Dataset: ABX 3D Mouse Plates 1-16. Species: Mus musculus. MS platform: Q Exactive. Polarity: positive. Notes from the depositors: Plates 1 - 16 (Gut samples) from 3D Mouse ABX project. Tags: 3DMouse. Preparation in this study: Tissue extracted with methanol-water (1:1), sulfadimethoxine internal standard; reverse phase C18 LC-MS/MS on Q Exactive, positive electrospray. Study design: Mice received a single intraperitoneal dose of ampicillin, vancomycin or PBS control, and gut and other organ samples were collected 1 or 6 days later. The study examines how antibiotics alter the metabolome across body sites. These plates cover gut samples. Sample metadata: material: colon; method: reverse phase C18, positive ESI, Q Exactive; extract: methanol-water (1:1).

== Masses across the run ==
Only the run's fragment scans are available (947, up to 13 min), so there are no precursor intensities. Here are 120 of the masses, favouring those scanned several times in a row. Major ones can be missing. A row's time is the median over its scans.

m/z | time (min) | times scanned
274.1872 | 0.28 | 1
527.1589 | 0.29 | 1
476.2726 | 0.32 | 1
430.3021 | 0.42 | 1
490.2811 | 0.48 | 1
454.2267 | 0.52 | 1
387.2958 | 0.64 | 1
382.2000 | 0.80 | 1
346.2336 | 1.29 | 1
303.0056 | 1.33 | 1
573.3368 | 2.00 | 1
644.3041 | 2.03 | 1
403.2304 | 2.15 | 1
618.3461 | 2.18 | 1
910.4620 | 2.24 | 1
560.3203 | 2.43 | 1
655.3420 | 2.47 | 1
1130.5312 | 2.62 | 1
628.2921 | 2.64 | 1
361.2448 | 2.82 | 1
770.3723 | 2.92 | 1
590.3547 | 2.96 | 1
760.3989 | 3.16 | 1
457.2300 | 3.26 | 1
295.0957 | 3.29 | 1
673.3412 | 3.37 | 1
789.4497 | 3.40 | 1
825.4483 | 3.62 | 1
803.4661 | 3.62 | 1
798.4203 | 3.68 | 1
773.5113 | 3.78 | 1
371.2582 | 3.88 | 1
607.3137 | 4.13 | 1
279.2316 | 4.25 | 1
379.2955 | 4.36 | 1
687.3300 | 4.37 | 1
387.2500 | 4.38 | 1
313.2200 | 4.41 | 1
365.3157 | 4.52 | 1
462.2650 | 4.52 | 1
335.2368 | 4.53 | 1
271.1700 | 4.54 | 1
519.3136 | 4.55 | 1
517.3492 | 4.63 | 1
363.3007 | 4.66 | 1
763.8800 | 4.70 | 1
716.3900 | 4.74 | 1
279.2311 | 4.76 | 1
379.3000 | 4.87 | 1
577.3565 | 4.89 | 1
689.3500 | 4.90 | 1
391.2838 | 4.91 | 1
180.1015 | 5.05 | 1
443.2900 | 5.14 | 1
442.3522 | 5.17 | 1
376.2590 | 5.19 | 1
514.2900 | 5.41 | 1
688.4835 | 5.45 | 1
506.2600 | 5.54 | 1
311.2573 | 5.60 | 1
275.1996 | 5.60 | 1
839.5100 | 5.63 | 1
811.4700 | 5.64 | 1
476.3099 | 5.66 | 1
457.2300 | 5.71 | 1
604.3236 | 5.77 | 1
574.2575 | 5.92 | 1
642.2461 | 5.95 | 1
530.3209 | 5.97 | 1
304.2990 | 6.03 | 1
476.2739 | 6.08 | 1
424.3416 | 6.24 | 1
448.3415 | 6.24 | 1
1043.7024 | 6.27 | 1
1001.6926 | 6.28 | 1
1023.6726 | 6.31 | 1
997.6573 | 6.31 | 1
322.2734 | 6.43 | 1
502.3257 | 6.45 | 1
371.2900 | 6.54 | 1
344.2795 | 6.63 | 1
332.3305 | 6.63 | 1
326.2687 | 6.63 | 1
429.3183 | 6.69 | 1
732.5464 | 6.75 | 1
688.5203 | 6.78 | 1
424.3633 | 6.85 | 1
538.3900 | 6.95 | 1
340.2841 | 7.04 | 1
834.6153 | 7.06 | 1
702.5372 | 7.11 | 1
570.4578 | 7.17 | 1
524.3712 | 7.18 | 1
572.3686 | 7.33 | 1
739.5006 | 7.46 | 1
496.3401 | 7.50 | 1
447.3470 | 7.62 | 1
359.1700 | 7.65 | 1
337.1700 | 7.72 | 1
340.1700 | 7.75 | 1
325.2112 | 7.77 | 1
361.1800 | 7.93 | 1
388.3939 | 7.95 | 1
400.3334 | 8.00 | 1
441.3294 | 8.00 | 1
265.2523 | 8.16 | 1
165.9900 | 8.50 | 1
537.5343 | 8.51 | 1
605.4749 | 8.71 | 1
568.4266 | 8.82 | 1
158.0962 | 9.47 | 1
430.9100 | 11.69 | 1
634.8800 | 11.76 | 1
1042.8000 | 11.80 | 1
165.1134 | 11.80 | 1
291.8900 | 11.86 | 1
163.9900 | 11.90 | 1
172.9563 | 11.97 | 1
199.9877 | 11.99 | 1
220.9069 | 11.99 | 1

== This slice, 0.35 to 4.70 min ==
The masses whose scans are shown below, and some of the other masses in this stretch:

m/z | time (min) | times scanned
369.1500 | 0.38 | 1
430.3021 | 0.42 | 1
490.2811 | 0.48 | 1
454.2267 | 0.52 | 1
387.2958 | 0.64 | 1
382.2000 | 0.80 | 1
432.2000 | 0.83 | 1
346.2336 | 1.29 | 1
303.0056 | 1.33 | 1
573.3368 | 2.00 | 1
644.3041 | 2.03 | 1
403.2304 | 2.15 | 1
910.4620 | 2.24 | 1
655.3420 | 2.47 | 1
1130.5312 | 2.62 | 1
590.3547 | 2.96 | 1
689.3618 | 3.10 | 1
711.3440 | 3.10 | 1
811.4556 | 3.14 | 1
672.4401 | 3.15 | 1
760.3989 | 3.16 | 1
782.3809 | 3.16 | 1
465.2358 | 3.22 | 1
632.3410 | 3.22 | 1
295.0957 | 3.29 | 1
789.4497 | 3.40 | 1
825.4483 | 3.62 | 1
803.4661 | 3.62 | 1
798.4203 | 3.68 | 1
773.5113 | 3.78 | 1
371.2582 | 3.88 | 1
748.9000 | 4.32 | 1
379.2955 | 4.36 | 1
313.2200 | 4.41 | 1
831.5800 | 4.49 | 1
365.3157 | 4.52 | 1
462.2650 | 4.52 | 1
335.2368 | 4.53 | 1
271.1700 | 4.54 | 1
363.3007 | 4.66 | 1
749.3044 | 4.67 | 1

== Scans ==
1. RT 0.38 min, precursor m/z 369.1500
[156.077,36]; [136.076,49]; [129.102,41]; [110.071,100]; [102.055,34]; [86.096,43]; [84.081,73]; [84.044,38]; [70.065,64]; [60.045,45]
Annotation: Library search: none. Formula: undetermined. Small ions: 156.077 C6H10N3O2+, 136.076 C8H10NO+, 129.102 C6H13N2O+, 110.071 C5H8N3+, 102.055 C4H8NO2+, 86.096 C5H12N+, 84.081 C5H10N+, 84.044 C4H6NO+, 70.065 C4H8N+, 60.045 C2H6NO+.

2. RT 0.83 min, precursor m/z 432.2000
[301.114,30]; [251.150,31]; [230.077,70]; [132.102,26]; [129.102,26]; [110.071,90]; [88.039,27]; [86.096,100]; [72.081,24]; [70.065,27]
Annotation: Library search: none. Formula: undetermined. Small ions: 132.102 C6H14NO2+, 129.102 C6H13N2O+, 110.071 C5H8N3+, 88.039 C3H6NO2+, 86.096 C5H12N+, 72.081 C4H10N+, 70.065 C4H8N+.

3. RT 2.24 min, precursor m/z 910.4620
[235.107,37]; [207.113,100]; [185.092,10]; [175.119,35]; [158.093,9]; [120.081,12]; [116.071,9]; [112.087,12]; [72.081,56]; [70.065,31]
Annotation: Likely formula C39H63N11O14 ([M+H]+, ion C39H64N11O14+). Likely class: Polypeptides.
Fragment ions:
70.065: C4H8N+
72.081: C4H10N+
112.087: C5H10N3+
116.071: C5H10NO2+
120.081: C8H10N+
158.093: C6H12N3O2+
175.119: C6H15N4O2+
185.092: C8H13N2O3+
207.113: C11H15N2O2+
235.107: C12H15N2O3+

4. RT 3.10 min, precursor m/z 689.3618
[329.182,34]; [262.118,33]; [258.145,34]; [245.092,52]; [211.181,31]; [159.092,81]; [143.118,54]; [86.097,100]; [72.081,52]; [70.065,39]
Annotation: Ion formula probably C32H49N8O9+.
Fragment ions:
70.065: C4H8N+
72.081: C4H10N+
86.097: C5H12N+
143.118: C7H15N2O+
159.092: C10H11N2+
211.181: C12H23N2O+
245.092: C13H13N2O3+
262.118: C13H16N3O3+

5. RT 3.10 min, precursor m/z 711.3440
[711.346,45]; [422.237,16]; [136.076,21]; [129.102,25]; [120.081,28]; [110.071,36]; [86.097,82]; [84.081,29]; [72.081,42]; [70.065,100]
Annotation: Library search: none. Formula: undetermined. Small ions: 136.076 C8H10NO+, 120.081 C8H10N+, 110.071 C5H8N3+, 86.097 C5H12N+, 84.081 C5H10N+, 72.081 C4H10N+, 70.065 C4H8N+.

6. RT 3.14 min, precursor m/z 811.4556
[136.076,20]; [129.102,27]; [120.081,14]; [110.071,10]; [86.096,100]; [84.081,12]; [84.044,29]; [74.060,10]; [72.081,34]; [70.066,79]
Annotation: Ion formula probably C37H63N8O12+. Another ion of the same compound would help confirm this.
Fragment ions:
70.066: C4H8N+
72.081: C4H10N+
74.060: C3H8NO+
84.044: C4H6NO+
84.081: C5H10N+
86.096: C5H12N+
110.071: C5H8N3+
120.081: C8H10N+
129.102: C6H13N2O+
136.076: C8H10NO+

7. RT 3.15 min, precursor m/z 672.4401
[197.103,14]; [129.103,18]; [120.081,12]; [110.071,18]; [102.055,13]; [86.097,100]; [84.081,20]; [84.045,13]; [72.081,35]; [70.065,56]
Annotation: Ion formula probably C30H58N9O8+. This scan alone may not settle the call.
Fragment ions:
70.065: C4H8N+
72.081: C4H10N+
84.045: C4H6NO+
84.081: C5H10N+
86.097: C5H12N+
102.055: C4H8NO2+
110.071: C5H8N3+
120.081: C8H10N+
129.103: C6H13N2O+

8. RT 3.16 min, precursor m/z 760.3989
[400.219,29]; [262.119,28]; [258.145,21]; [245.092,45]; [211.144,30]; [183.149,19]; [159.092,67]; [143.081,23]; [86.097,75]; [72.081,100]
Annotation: Likely formula C35H53N9O10 ([M+H]+, ion C35H54N9O10+). Likely class: Polypeptides.
Fragment ions:
72.081: C4H10N+
86.097: C5H12N+
143.081: C6H11N2O2+
159.092: C10H11N2+
183.149: C10H19N2O+
211.144: C11H19N2O2+
245.092: C13H13N2O3+
262.119: C13H16N3O3+

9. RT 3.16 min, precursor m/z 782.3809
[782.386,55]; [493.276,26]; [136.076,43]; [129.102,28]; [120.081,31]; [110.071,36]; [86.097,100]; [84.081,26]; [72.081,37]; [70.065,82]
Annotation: Comes out with scan 8, and the two masses fit one molecule, C35H53N9O10, as [M+H]+ there and [M+Na]+ here. Without that clue: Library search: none. Formula: undetermined. Small ions: 136.076 C8H10NO+, 129.102 C6H13N2O+, 120.081 C8H10N+, 110.071 C5H8N3+, 86.097 C5H12N+, 84.081 C5H10N+, 72.081 C4H10N+, 70.065 C4H8N+.

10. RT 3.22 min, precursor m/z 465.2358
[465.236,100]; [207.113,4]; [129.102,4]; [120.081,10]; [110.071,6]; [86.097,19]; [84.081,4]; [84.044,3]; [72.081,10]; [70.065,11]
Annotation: Ion formula probably C22H33N4O7+. Another ion of the same compound would help confirm this.
Fragment ions:
70.065: C4H8N+
72.081: C4H10N+
84.044: C4H6NO+
84.081: C5H10N+
86.097: C5H12N+
110.071: C5H8N3+
120.081: C8H10N+
129.102: C6H13N2O+
207.113: C11H15N2O2+
465.236: C22H33N4O7+ (precursor)

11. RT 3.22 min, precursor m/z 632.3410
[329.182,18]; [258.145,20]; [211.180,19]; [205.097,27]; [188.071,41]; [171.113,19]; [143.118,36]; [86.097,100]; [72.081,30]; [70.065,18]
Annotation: Ion formula probably C30H46N7O8+.
Fragment ions:
70.065: C4H8N+
72.081: C4H10N+
86.097: C5H12N+
143.118: C7H15N2O+
171.113: C8H15N2O2+
188.071: C11H10NO2+
205.097: C11H13N2O2+
211.180: C12H23N2O+
258.145: C11H20N3O4+
329.182: C14H25N4O5+

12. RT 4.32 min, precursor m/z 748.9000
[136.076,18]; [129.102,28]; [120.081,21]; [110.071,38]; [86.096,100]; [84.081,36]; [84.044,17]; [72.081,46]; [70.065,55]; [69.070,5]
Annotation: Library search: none. Formula: undetermined. Small ions: 136.076 C8H10NO+, 129.102 C6H13N2O+, 120.081 C8H10N+, 110.071 C5H8N3+, 86.096 C5H12N+, 84.081 C5H10N+, 84.044 C4H6NO+, 72.081 C4H10N+, 70.065 C4H8N+, 69.070 C5H9+.

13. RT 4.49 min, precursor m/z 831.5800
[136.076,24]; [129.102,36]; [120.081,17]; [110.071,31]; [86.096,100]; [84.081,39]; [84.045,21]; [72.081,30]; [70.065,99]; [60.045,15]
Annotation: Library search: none. Formula: undetermined. Small ions: 136.076 C8H10NO+, 129.102 C6H13N2O+, 120.081 C8H10N+, 110.071 C5H8N3+, 86.096 C5H12N+, 84.081 C5H10N+, 84.045 C4H6NO+, 72.081 C4H10N+, 70.065 C4H8N+, 60.045 C2H6NO+.

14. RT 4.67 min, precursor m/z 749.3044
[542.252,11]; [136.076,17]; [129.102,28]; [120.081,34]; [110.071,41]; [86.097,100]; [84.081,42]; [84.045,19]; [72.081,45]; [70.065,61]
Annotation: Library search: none. Tentative formulas, best first: C26H49N6O19+, score 0.20. Small ions: 136.076 C8H10NO+, 129.102 C6H13N2O+, 120.081 C8H10N+, 110.071 C5H8N3+, 86.097 C5H12N+, 84.081 C5H10N+, 84.045 C4H6NO+, 72.081 C4H10N+, 70.065 C4H8N+.

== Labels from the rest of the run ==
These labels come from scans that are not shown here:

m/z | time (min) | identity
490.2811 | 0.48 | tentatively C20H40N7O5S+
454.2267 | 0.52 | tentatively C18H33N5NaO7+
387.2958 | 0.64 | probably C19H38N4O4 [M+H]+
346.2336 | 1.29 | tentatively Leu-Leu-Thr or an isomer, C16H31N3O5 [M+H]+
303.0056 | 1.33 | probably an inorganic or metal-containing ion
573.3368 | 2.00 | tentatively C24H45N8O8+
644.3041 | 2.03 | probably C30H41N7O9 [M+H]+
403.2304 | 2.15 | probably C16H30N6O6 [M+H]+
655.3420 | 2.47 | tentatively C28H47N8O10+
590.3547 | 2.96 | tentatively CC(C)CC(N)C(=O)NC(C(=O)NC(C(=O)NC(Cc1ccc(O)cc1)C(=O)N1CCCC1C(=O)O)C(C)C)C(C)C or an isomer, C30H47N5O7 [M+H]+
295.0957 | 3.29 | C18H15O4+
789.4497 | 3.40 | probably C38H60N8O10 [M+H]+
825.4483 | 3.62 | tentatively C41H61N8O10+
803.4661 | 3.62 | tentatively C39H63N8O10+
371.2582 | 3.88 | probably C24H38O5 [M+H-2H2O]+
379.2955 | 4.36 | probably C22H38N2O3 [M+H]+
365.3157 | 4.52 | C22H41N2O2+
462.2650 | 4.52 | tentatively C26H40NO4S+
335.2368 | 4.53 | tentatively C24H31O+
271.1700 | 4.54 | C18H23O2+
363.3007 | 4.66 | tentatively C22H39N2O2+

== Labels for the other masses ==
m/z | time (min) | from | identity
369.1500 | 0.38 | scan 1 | unlabelled
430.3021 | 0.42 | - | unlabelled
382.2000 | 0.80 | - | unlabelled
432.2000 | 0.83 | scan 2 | unlabelled
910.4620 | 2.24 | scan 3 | probably C39H63N11O14 [M+H]+
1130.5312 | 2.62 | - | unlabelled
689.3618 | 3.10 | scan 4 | tentatively C32H49N8O9+
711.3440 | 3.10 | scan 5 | unlabelled
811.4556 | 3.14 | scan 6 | tentatively C37H63N8O12+
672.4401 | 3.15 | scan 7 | tentatively C30H58N9O8+
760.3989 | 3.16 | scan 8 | probably C35H53N9O10 [M+H]+
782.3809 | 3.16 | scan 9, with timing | probably [M+Na]+ of the molecule that gives 760.3989 (C35H53N9O10)
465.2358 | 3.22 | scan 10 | tentatively C22H33N4O7+
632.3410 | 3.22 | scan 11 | tentatively C30H46N7O8+
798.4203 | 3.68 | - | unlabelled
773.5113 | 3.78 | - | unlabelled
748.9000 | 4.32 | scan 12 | unlabelled
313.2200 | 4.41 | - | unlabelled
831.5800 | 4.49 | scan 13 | unlabelled
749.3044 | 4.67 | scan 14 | unlabelled

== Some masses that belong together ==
- At 3.16 min, 2 masses probably come from one molecule, C35H53N9O10: 760.3989 [M+H]+ and 782.3809 [M+Na]+.